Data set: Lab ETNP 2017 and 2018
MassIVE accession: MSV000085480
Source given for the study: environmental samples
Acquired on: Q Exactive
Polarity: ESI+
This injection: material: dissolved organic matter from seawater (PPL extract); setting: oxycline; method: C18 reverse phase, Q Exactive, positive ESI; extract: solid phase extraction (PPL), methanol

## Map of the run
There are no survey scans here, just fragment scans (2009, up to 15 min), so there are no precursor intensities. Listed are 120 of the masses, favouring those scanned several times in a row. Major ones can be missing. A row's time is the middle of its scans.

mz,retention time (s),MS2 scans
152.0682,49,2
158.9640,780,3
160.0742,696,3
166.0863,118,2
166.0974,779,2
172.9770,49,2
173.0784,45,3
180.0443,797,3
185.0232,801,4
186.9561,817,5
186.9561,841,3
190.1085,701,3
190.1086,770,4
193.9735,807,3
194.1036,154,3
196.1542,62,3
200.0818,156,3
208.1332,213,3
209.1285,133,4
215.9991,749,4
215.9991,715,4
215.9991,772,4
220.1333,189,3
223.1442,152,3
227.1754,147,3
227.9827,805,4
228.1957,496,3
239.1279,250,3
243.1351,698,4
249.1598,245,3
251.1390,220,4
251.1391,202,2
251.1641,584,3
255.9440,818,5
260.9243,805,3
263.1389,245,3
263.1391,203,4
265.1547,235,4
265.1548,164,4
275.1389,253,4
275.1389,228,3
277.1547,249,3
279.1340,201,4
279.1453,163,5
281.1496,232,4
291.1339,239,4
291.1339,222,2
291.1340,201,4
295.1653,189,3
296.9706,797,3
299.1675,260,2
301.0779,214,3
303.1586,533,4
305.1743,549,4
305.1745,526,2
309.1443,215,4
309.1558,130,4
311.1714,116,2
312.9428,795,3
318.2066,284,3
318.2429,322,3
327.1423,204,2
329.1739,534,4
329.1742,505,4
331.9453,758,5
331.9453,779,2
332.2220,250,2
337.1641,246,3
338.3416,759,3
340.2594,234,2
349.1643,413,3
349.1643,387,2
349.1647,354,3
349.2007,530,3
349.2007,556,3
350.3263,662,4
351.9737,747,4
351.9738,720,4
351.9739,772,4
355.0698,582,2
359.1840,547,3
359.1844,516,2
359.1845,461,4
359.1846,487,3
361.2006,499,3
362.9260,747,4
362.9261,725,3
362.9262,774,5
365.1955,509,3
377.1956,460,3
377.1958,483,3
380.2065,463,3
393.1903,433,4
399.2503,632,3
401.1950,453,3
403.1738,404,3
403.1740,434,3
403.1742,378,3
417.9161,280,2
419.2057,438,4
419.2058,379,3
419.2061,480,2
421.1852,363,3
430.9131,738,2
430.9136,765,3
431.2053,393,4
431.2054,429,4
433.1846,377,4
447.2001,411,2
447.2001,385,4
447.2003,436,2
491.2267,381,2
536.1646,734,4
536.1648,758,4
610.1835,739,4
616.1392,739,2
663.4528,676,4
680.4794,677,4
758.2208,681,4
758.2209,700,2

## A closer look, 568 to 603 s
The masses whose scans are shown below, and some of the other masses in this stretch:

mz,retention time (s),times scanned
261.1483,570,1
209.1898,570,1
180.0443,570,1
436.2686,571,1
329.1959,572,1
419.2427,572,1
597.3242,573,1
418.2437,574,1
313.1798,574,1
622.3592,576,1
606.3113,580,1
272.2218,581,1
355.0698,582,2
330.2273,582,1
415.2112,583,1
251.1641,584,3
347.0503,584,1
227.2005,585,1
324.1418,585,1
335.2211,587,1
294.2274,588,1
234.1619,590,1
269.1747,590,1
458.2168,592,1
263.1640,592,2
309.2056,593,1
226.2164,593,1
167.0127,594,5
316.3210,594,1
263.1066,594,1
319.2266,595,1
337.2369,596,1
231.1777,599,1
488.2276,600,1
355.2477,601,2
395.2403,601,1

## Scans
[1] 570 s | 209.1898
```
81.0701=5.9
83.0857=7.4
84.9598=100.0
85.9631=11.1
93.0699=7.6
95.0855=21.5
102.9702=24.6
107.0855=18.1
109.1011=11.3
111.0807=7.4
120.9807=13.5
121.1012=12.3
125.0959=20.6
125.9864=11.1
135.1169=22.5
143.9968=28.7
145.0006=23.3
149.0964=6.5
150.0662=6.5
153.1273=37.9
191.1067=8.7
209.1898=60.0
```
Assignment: Composition C14H25O+; not identified further. Some main peaks are unassigned, so the spectrum may be mixed.

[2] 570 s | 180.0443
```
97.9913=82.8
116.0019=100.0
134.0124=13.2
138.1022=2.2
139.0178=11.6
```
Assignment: Probably not a sample metabolite as such: calcium adduct ion, CaC6H10N3O+. (p = 0.90)

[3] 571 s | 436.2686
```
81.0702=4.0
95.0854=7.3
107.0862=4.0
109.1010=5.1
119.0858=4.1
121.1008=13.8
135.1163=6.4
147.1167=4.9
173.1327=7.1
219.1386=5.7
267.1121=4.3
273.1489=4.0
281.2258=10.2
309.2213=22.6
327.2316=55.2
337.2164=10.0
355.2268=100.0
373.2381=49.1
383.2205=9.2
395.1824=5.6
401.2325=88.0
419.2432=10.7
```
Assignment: [M+NH4]+ of C24H34O6; a weak lead is CC(C)C1=CC23CCC4C(C)(C(=O)O)CCCC4(C)C2CC1C(C(=O)O)C3C(=O)O or something close to it. (p = 0.51).
Chance of each structure for C24H34O6 [M+NH4]+:
  CC(C)C1=CC23CCC4C(C)(C(=O)O)CCCC4(C)C2CC1C(C(=O)O)C3C(=O)O 36%
  CC(C)C1=CC23CCC4C(C)(C(=O)O)CCCC4(C)C2CC1C(OC=O)C3C(=O)O 6%
  CC(C)C12C=C3C(CC4C(C)(C(=O)O)CCCC4(C)C3CC1)C(C(=O)O)C2C(=O)O 4%
  none of these 54%
Fragment ions:
  81.0702 C6H9+
  95.0854 C7H11+
  109.1010 C8H13+
  119.0858 C9H11+
  121.1008 C9H13+
  135.1163 C10H15+
  147.1167 C11H15+
  173.1327 C13H17+
  219.1386 C14H19O2+
  281.2258 C21H29+
  309.2213 C22H29O+
  327.2316 C22H31O2+
  337.2164 C23H29O2+
  355.2268 C23H31O3+
  373.2381 C23H33O4+
  383.2205 C24H31O4+
  401.2325 C24H33O5+
  419.2432 C24H35O6+

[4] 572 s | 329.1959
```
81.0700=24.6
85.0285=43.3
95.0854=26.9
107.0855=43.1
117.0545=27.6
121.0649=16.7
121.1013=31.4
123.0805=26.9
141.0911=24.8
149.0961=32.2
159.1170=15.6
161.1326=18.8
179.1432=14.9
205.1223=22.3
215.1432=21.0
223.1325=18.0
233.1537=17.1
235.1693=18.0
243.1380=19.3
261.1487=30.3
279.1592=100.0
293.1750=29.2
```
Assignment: Composition C17H29O6+; not identified further. (p = 1.00).
Fragment ions:
  81.0700 C6H9+
  85.0285 C4H5O2+
  95.0854 C7H11+
  107.0855 C8H11+
  117.0545 C5H9O3+
  121.0649 C8H9O+
  121.1013 C9H13+
  123.0805 C8H11O+
  141.0911 C8H13O2+
  149.0961 C10H13O+
  159.1170 C12H15+
  161.1326 C12H17+
  179.1432 C12H19O+
  215.1432 C15H19O+
  223.1325 C13H19O3+
  233.1537 C15H21O2+
  235.1693 C15H23O2+
  243.1380 C16H19O2+
  261.1487 C16H21O3+
  279.1592 C16H23O4+
  293.1750 C17H25O4+

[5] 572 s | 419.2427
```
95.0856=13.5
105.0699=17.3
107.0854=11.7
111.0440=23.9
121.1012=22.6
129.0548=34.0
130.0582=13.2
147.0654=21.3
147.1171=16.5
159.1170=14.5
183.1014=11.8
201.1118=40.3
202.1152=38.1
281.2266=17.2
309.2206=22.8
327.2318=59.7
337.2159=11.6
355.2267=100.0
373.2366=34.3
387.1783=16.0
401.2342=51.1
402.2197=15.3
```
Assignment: Comes out with scan 3, and the two masses fit one molecule, C24H34O6, as [M+NH4]+ there and [M+H]+ here. [M+H]+ of C24H34O6; a weak lead is CC(C)C1=CC23CCC4C(C)(C(=O)O)CCCC4(C)C2CC1C(C(=O)O)C3C(=O)O or something close to it. (p = 0.51).
Chance of each structure for C24H34O6 [M+H]+:
  CC(C)C1=CC23CCC4C(C)(C(=O)O)CCCC4(C)C2CC1C(C(=O)O)C3C(=O)O 37%
  CC(C)C1=CC23CCC4C(C)(C(=O)O)CCCC4(C)C2CC1C(OC=O)C3C(=O)O 8%
  CC(C)C12C=C3C(CC4C(C)(C(=O)O)CCCC4(C)C3CC1)C(C(=O)O)C2C(=O)O 5%
  none of these 50%
Fragment ions:
  95.0856 C7H11+
  105.0699 C8H9+
  107.0854 C8H11+
  111.0440 C6H7O2+
  121.1012 C9H13+
  129.0548 C6H9O3+
  147.0654 C6H11O4+
  147.1171 C11H15+
  159.1170 C12H15+
  183.1014 C10H15O3+
  201.1118 C10H17O4+
  281.2266 C21H29+
  309.2206 C22H29O+
  327.2318 C22H31O2+
  337.2159 C23H29O2+
  355.2267 C23H31O3+
  373.2366 C23H33O4+

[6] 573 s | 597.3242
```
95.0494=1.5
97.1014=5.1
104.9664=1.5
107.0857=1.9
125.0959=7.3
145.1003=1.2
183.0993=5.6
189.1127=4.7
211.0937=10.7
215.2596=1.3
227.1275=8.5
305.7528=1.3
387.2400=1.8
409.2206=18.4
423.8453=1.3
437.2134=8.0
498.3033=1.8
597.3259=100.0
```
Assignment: Best ion formula, uncertain: C29H50NaO11+.
Fragment ions:
  95.0494 C6H7O+
  97.1014 C7H13+
  107.0857 C8H11+
  125.0959 C8H13O+
  145.1003 C11H13+
  183.0993 C8H16NaO3+
  189.1127 C9H17O4+
  211.0937 C9H16NaO4+
  227.1275 C12H19O4+
  437.2134 C21H34NaO8+
  597.3259 precursor

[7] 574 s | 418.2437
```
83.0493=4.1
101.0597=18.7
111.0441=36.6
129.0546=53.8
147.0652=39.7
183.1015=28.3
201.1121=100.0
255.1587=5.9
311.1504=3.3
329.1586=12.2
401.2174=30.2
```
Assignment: C20H32O8, [M+NH4]+: (AA-BD)2 cylic or an isomer (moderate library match). O=C1CCCCC(=O)OCCCCOC(=O)CCCCC(=O)OCCCCO1.
Fragment ions:
  83.0493 C5H7O+
  101.0597 C5H9O2+
  111.0441 C6H7O2+
  129.0546 C6H9O3+
  147.0652 C6H11O4+
  183.1015 C10H15O3+
  201.1121 C10H17O4+
  255.1587 C14H23O4+
  401.2174 C20H33O8+

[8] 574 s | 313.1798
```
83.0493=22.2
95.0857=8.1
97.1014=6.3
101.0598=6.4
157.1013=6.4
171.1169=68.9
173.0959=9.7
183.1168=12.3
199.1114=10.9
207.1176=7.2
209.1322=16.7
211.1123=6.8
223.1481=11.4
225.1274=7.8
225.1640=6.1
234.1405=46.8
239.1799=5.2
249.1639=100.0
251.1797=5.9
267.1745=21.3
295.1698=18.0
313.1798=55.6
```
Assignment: Composition C20H25O3+; not identified further. (p = 1.00).
Fragment ions:
  83.0493 C5H7O+
  95.0857 C7H11+
  97.1014 C7H13+
  101.0598 C5H9O2+
  157.1013 C12H13+
  171.1169 C13H15+
  173.0959 C12H13O+
  183.1168 C14H15+
  199.1114 C14H15O+
  207.1176 C16H15+
  209.1322 C16H17+
  211.1123 C15H15O+
  223.1481 C17H19+
  225.1274 C16H17O+
  225.1640 C17H21+
  234.1405 C18H18+•
  239.1799 C18H23+
  249.1639 C19H21+
  251.1797 C19H23+
  267.1745 C19H23O+
  295.1698 C20H23O2+
  313.1798 precursor

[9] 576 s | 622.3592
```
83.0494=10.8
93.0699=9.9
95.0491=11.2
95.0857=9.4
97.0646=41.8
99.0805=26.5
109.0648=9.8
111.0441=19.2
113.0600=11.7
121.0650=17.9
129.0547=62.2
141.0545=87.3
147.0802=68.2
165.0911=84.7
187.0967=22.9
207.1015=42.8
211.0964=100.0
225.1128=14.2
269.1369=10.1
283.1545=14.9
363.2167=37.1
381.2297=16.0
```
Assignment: Formula candidates: C33H52NO10+, score 0.54. The first would be C33H48O10 as [M+NH4]+. Assuming C33H52NO10+: assigned ions: 363.2167 C21H31O5+, 283.1545 C15H23O5+, 225.1128 C12H17O4+, 211.0964 C11H15O4+, 207.1015 C12H15O3+, 187.0967 C9H15O4+, 165.0911 C10H13O2+, 147.0802 C10H11O+, 141.0545 C7H9O3+, 129.0547 C6H9O3+, 121.0650 C8H9O+, 113.0600 C6H9O2+, 111.0441 C6H7O2+, 109.0648 C7H9O+, 99.0805 C6H11O+, 97.0646 C6H9O+, 95.0857 C7H11+, 95.0491 C6H7O+, 93.0699 C7H9+, 83.0494 C5H7O+.

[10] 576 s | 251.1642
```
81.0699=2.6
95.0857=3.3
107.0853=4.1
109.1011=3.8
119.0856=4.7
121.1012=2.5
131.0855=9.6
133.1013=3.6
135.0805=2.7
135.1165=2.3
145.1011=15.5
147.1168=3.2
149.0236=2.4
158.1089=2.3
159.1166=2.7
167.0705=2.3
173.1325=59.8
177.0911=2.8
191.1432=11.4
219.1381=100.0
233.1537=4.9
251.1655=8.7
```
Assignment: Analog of Methyl jasmonate (CCC=CCC1C(=O)CCC1CC(=O)OC); mass difference +26.0157, +C2H2. (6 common, 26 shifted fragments) Likely C15H22O3, observed as [M+H]+. Suggests C2H2 more (two carbons and a double bond). The link is tentative.
Fragment ions:
  81.0699 C6H9+
  95.0857 C7H11+
  107.0853 C8H11+
  109.1011 C8H13+
  119.0856 C9H11+
  121.1012 C9H13+
  131.0855 C10H11+
  133.1013 C10H13+
  135.0805 C9H11O+
  135.1165 C10H15+
  145.1011 C11H13+
  147.1168 C11H15+
  159.1166 C12H15+
  173.1325 C13H17+
  177.0911 C11H13O2+
  191.1432 C13H19O+
  219.1381 C14H19O2+
  233.1537 C15H21O2+
  251.1655 precursor

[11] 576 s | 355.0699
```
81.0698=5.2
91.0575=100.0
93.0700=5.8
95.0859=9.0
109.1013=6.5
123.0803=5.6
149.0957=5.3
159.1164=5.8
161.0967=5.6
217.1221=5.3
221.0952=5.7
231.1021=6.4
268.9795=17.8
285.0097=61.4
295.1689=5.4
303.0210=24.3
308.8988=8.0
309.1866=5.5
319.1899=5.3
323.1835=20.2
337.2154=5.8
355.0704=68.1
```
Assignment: Fragments with one fitting formula: 149.0957 C10H13O+, 123.0803 C8H11O+, 109.1013 C8H13+, 95.0859 C7H11+, 93.0700 C7H9+, 81.0698 C6H9+.

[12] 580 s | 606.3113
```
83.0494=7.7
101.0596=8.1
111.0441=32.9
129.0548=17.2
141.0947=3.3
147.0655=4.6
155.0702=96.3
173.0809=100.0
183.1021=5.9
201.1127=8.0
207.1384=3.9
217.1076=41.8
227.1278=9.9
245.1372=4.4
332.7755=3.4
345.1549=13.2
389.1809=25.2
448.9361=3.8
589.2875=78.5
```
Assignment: Likely formula C28H44O13 ([M+NH4]+, ion C28H48NO13+). (p = 0.96).
Fragment ions:
  83.0494 C5H7O+
  101.0596 C5H9O2+
  111.0441 C6H7O2+
  129.0548 C6H9O3+
  147.0655 C6H11O4+
  155.0702 C8H11O3+
  173.0809 C8H13O4+
  183.1021 C10H15O3+
  201.1127 C10H17O4+
  217.1076 C10H17O5+
  227.1278 C12H19O4+
  345.1549 C16H25O8+
  389.1809 C18H29O9+
  589.2875 C28H45O13+

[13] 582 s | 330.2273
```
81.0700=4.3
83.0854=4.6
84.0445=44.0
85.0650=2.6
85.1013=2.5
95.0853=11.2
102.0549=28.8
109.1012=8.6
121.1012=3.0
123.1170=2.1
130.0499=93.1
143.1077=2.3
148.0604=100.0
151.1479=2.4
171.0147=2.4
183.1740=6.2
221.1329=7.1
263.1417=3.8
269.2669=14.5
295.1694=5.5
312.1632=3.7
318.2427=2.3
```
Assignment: C17H31NO5, seen as [M+H]+. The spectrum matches glutamate dodecanoic acid, CCCCCCCCCCCC(=O)NC(CCC(=O)O)C(=O)O (MSI level 2). Branching and double-bond position are not determined by this spectrum.
Fragment ions:
  81.0700 C6H9+
  83.0854 C6H11+
  84.0445 C4H6NO+
  85.1013 C6H13+
  95.0853 C7H11+
  102.0549 C4H8NO2+
  109.1012 C8H13+
  123.1170 C9H15+
  130.0499 C5H8NO3+
  148.0604 C5H10NO4+
  183.1740 C12H23O+

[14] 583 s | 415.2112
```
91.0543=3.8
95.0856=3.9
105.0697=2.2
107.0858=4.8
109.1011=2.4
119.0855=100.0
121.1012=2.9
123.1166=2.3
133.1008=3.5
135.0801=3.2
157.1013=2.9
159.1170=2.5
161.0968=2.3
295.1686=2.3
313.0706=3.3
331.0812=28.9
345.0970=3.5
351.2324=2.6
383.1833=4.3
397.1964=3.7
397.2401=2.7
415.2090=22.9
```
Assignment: [M+H]+ of C24H30O6, probably Eplerenone, COC(=O)C1C=C2CC(=O)CCC2(C)C23OC2CC2(C)C(CCC24CCC(=O)O4)C13. (p = 0.75).
Chance of each structure for C24H30O6 [M+H]+:
  Eplerenone, COC(=O)C1C=C2CC(=O)CCC2(C)C23OC2CC2(C)C(CCC24CCC(=O)O4)C13 75%
  none of these 25%
Fragment ions:
  107.0858 C8H11+
  119.0855 C9H11+
  415.2090 precursor

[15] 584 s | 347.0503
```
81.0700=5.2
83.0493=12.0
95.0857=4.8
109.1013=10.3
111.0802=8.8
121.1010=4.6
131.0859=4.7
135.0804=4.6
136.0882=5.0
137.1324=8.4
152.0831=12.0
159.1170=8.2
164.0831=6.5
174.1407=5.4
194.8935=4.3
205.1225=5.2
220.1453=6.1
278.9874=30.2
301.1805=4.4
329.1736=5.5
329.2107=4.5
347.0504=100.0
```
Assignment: Formula candidates: C11H17NaO9P+, score 0.25; C18H16ClO3S+, score 0.09. Losses from the precursor: C5H8 to 278.9874. Fragments with one fitting formula: 137.1324 C10H17+, 135.0804 C9H11O+, 131.0859 C10H11+, 121.1010 C9H13+, 111.0802 C7H11O+, 109.1013 C8H13+, 95.0857 C7H11+, 83.0493 C5H7O+, 81.0700 C6H9+.

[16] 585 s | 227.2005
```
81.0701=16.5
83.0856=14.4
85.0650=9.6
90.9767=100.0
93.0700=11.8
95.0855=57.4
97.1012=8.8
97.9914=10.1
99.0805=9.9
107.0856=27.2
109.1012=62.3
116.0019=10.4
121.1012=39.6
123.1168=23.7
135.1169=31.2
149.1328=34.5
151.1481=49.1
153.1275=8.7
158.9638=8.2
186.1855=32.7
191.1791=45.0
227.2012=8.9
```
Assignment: Likely formula C14H26O2 ([M+H]+, ion C14H27O2+). (p = 0.92).
Fragment ions:
  81.0701 C6H9+
  83.0856 C6H11+
  85.0650 C5H9O+
  93.0700 C7H9+
  95.0855 C7H11+
  97.1012 C7H13+
  99.0805 C6H11O+
  107.0856 C8H11+
  109.1012 C8H13+
  121.1012 C9H13+
  123.1168 C9H15+
  149.1328 C11H17+
  151.1481 C11H19+
  153.1275 C10H17O+
  191.1791 C14H23+
  227.2012 precursor

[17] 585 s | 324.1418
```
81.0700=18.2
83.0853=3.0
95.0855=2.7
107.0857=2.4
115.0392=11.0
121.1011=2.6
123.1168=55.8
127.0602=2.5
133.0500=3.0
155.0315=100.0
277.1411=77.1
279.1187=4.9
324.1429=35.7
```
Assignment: Likely formula C14H23NO6 ([M+Na]+, ion C14H23NNaO6+). (p = 0.97).
Fragment ions:
  81.0700 C6H9+
  115.0392 C5H7O3+
  123.1168 C9H15+
  155.0315 C5H8NaO4+
  324.1429 precursor

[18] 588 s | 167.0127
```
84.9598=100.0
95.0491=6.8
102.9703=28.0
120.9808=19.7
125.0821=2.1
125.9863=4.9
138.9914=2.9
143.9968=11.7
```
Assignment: Reads as inorganic or metal-containing ion. (p = 0.80)

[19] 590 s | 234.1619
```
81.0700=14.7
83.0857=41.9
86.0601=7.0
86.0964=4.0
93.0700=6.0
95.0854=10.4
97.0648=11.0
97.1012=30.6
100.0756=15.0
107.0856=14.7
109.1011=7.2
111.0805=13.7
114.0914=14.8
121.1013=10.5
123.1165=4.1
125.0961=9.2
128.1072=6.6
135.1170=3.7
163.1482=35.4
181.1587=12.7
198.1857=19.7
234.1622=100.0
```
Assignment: [M+H]+ of C12H24ClNO; a weak lead is 12-chlorododecanamide, NC(=O)CCCCCCCCCCCCl or something close to it. (p = 0.68).
Fragment ions:
  81.0700 C6H9+
  83.0857 C6H11+
  86.0601 C4H8NO+
  86.0964 C5H12N+
  93.0700 C7H9+
  95.0854 C7H11+
  97.0648 C6H9O+
  97.1012 C7H13+
  100.0756 C5H10NO+
  107.0856 C8H11+
  109.1011 C8H13+
  111.0805 C7H11O+
  114.0914 C6H12NO+
  121.1013 C9H13+
  123.1165 C9H15+
  125.0961 C8H13O+
  128.1072 C7H14NO+
  198.1857 C12H24NO+
  234.1622 precursor

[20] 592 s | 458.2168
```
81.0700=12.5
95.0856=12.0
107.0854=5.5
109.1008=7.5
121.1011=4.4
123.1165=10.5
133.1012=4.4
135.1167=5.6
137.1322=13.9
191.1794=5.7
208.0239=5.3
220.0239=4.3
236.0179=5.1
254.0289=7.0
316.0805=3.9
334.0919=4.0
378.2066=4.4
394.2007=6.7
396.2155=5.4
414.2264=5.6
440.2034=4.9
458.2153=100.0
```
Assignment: [M+H]+ of C25H31NO7; a weak lead is Thallusin, CC1(C)CCCC2(C)C1CCC1(C)OC(C(=O)O)=C(c3ccc(C(=O)O)nc3C(=O)O)CC12 or something close to it. (p = 0.52).
Chance of each structure for C25H31NO7 [M+H]+:
  Thallusin, CC1(C)CCCC2(C)C1CCC1(C)OC(C(=O)O)=C(c3ccc(C(=O)O)nc3C(=O)O)CC12 34%
  CC1(C)CCCC2(C)C1CCC1(C)OCC(=C(C(=O)O)c3ccc(C(=O)O)nc3C(=O)O)C12 7%
  CC1(C)CCCC2(C)C1CCC1(C)OC(=C(C(=O)O)c3ccc(C(=O)O)nc3C(=O)O)CC12 6%
  none of these 53%
Fragment ions:
  81.0700 C6H9+
  95.0856 C7H11+
  107.0854 C8H11+
  109.1008 C8H13+
  121.1011 C9H13+
  123.1165 C9H15+
  133.1012 C10H13+
  135.1167 C10H15+
  137.1322 C10H17+
  191.1794 C14H23+
  208.0239 C9H6NO5+
  220.0239 C10H6NO5+
  254.0289 C10H8NO7+
  316.0805 C16H14NO6+
  334.0919 C16H16NO7+
  378.2066 C24H28NO3+
  394.2007 C24H28NO4+
  396.2155 C24H30NO4+
  414.2264 C24H32NO5+
  458.2153 precursor

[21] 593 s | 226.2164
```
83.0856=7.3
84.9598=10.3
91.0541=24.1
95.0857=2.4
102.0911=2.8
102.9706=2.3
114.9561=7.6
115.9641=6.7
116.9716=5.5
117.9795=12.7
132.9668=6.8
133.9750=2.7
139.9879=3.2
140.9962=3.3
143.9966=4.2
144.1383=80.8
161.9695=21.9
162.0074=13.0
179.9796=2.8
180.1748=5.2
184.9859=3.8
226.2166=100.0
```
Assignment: Likely formula C14H27NO ([M+H]+, ion C14H28NO+). (p = 0.81).
Chance of each structure for C14H27NO [M+H]+:
  N-cyclohexyloctanamide, CCCCCCCC(=O)NC1CCCCC1 9%
  N-cyclohexyl-N-methylheptanamide, CCCCCCC(=O)N(C)C1CCCCC1 4%
  none of these 87%
Fragment ions:
  83.0856 C6H11+
  91.0541 C7H7+
  144.1383 C8H18NO+
  180.1748 C12H22N+
  226.2166 precursor

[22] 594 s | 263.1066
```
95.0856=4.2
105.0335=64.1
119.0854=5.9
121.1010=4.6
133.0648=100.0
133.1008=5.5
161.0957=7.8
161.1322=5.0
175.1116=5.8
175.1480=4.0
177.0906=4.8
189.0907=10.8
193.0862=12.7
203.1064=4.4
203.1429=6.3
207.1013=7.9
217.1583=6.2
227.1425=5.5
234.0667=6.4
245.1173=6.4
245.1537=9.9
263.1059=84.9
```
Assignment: Best ion formula, uncertain: C18H15O2+. Possibly formed in the source. (p = 0.72).
Fragment ions:
  105.0335 C7H5O+
  133.0648 C9H9O+
  263.1059 precursor

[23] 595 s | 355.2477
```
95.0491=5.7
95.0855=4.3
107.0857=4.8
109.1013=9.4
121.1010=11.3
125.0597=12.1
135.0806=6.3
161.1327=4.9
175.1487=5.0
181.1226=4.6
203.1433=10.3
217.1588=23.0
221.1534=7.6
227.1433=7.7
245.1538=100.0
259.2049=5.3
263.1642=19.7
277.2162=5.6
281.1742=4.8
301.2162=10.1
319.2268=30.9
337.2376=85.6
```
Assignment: Likely formula C20H34O5 ([M+H]+, ion C20H35O5+). Some main peaks are unassigned, so the spectrum may be mixed.

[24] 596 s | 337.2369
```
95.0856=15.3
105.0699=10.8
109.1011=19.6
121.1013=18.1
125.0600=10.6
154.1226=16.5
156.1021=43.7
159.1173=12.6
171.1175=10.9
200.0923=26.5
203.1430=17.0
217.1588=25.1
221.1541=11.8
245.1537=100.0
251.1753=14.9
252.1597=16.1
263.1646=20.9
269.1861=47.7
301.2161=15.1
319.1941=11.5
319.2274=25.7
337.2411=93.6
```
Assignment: Likely formula C20H32O4 ([M+H]+, ion C20H33O4+).

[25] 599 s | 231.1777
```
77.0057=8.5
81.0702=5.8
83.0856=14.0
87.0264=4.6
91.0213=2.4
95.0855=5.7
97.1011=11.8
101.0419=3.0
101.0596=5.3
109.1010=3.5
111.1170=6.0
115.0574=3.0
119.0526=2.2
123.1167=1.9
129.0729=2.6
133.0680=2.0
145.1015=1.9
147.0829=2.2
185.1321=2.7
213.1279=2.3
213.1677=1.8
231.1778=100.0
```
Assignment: Likely formula C13H26OS ([M+H]+, ion C13H27OS+). (p = 0.94).
Fragment ions:
  77.0057 C2H5OS+
  81.0702 C6H9+
  83.0856 C6H11+
  87.0264 C4H7S+
  91.0213 C3H7OS+
  95.0855 C7H11+
  97.1011 C7H13+
  101.0419 C5H9S+
  109.1010 C8H13+
  111.1170 C8H15+
  115.0574 C6H11S+
  119.0526 C5H11OS+
  123.1167 C9H15+
  129.0729 C7H13S+
  133.0680 C6H13OS+
  147.0829 C7H15OS+
  213.1677 C13H25S+
  231.1778 precursor

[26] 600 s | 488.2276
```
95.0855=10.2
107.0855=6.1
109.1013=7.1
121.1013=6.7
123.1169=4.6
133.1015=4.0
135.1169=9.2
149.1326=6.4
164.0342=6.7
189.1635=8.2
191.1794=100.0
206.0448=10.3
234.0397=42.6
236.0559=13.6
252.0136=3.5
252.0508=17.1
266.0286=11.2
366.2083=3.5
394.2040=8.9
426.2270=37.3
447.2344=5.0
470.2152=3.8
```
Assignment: Composition C26H34NO8+; not identified further. (p = 0.97).
Fragment ions:
  95.0855 C7H11+
  107.0855 C8H11+
  109.1013 C8H13+
  121.1013 C9H13+
  123.1169 C9H15+
  135.1169 C10H15+
  149.1326 C11H17+
  164.0342 C8H6NO3+
  189.1635 C14H21+
  191.1794 C14H23+
  206.0448 C10H8NO4+
  234.0397 C11H8NO5+
  236.0559 C11H10NO5+
  252.0508 C11H10NO6+
  266.0286 C11H8NO7+
  426.2270 C25H32NO5+

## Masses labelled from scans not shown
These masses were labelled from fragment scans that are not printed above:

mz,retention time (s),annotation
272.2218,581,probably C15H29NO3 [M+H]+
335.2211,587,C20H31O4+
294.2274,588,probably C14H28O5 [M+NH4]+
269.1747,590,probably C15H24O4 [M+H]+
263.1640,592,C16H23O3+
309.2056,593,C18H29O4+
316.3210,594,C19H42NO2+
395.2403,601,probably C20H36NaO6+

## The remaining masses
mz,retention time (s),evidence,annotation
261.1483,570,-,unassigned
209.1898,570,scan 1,probably C14H25O+ (the spectrum may be mixed)
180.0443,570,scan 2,probably a calcium adduct ion
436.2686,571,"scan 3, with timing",probably [M+NH4]+ of the molecule that gives 419.2427 (C24H34O6)
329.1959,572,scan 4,C17H29O6+
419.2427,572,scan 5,"tentatively CC(C)C1=CC23CCC4C(C)(C(=O)O)CCCC4(C)C2CC1C(C(=O)O)C3C(=O)O or an isomer, C24H34O6 [M+H]+"
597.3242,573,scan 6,tentatively C29H50NaO11+
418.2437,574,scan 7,"tentatively (AA-BD)2 cylic or an isomer, C20H32O8 [M+NH4]+, usually a lab contaminant"
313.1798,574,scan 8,C20H25O3+
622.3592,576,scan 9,unassigned
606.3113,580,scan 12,probably C28H44O13 [M+NH4]+
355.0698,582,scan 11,unassigned
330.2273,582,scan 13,"putatively glutamate dodecanoic acid or an isomer, C17H31NO5 [M+H]+"
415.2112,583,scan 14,"likely Eplerenone, C24H30O6 [M+H]+"
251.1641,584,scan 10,probably C15H22O3 [M+H]+
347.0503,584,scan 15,unassigned
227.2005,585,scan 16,probably C14H26O2 [M+H]+
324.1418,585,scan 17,probably C14H23NO6 [M+Na]+
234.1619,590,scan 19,"tentatively 12-chlorododecanamide or an isomer, C12H24ClNO [M+H]+"
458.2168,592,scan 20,"tentatively Thallusin or an isomer, C25H31NO7 [M+H]+"
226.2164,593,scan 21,probably C14H27NO [M+H]+
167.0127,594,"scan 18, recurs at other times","probably an inorganic or metal-containing ion (perhaps background, or a peak's tail)"
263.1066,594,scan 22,tentatively C18H15O2+
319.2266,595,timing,probably [M+H-H2O]+ of the molecule that gives 337.2369 (C20H32O4)
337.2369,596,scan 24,probably C20H32O4 [M+H]+
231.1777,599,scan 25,probably C13H26OS [M+H]+
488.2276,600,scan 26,C26H34NO8+
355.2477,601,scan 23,probably C20H34O5 [M+H]+ (the spectrum may be mixed)

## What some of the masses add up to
- At 572 s, 2 masses probably come from one molecule, tentatively CC(C)C1=CC23CCC4C(C)(C(=O)O)CCCC4(C)C2CC1C(C(=O)O)C3C(=O)O or an isomer (C24H34O6): 419.2427 [M+H]+ and 436.2686 [M+NH4]+.
- At 596 s, 2 masses probably come from one molecule, C20H32O4: 337.2369 [M+H]+ and 319.2266 [M+H-H2O]+.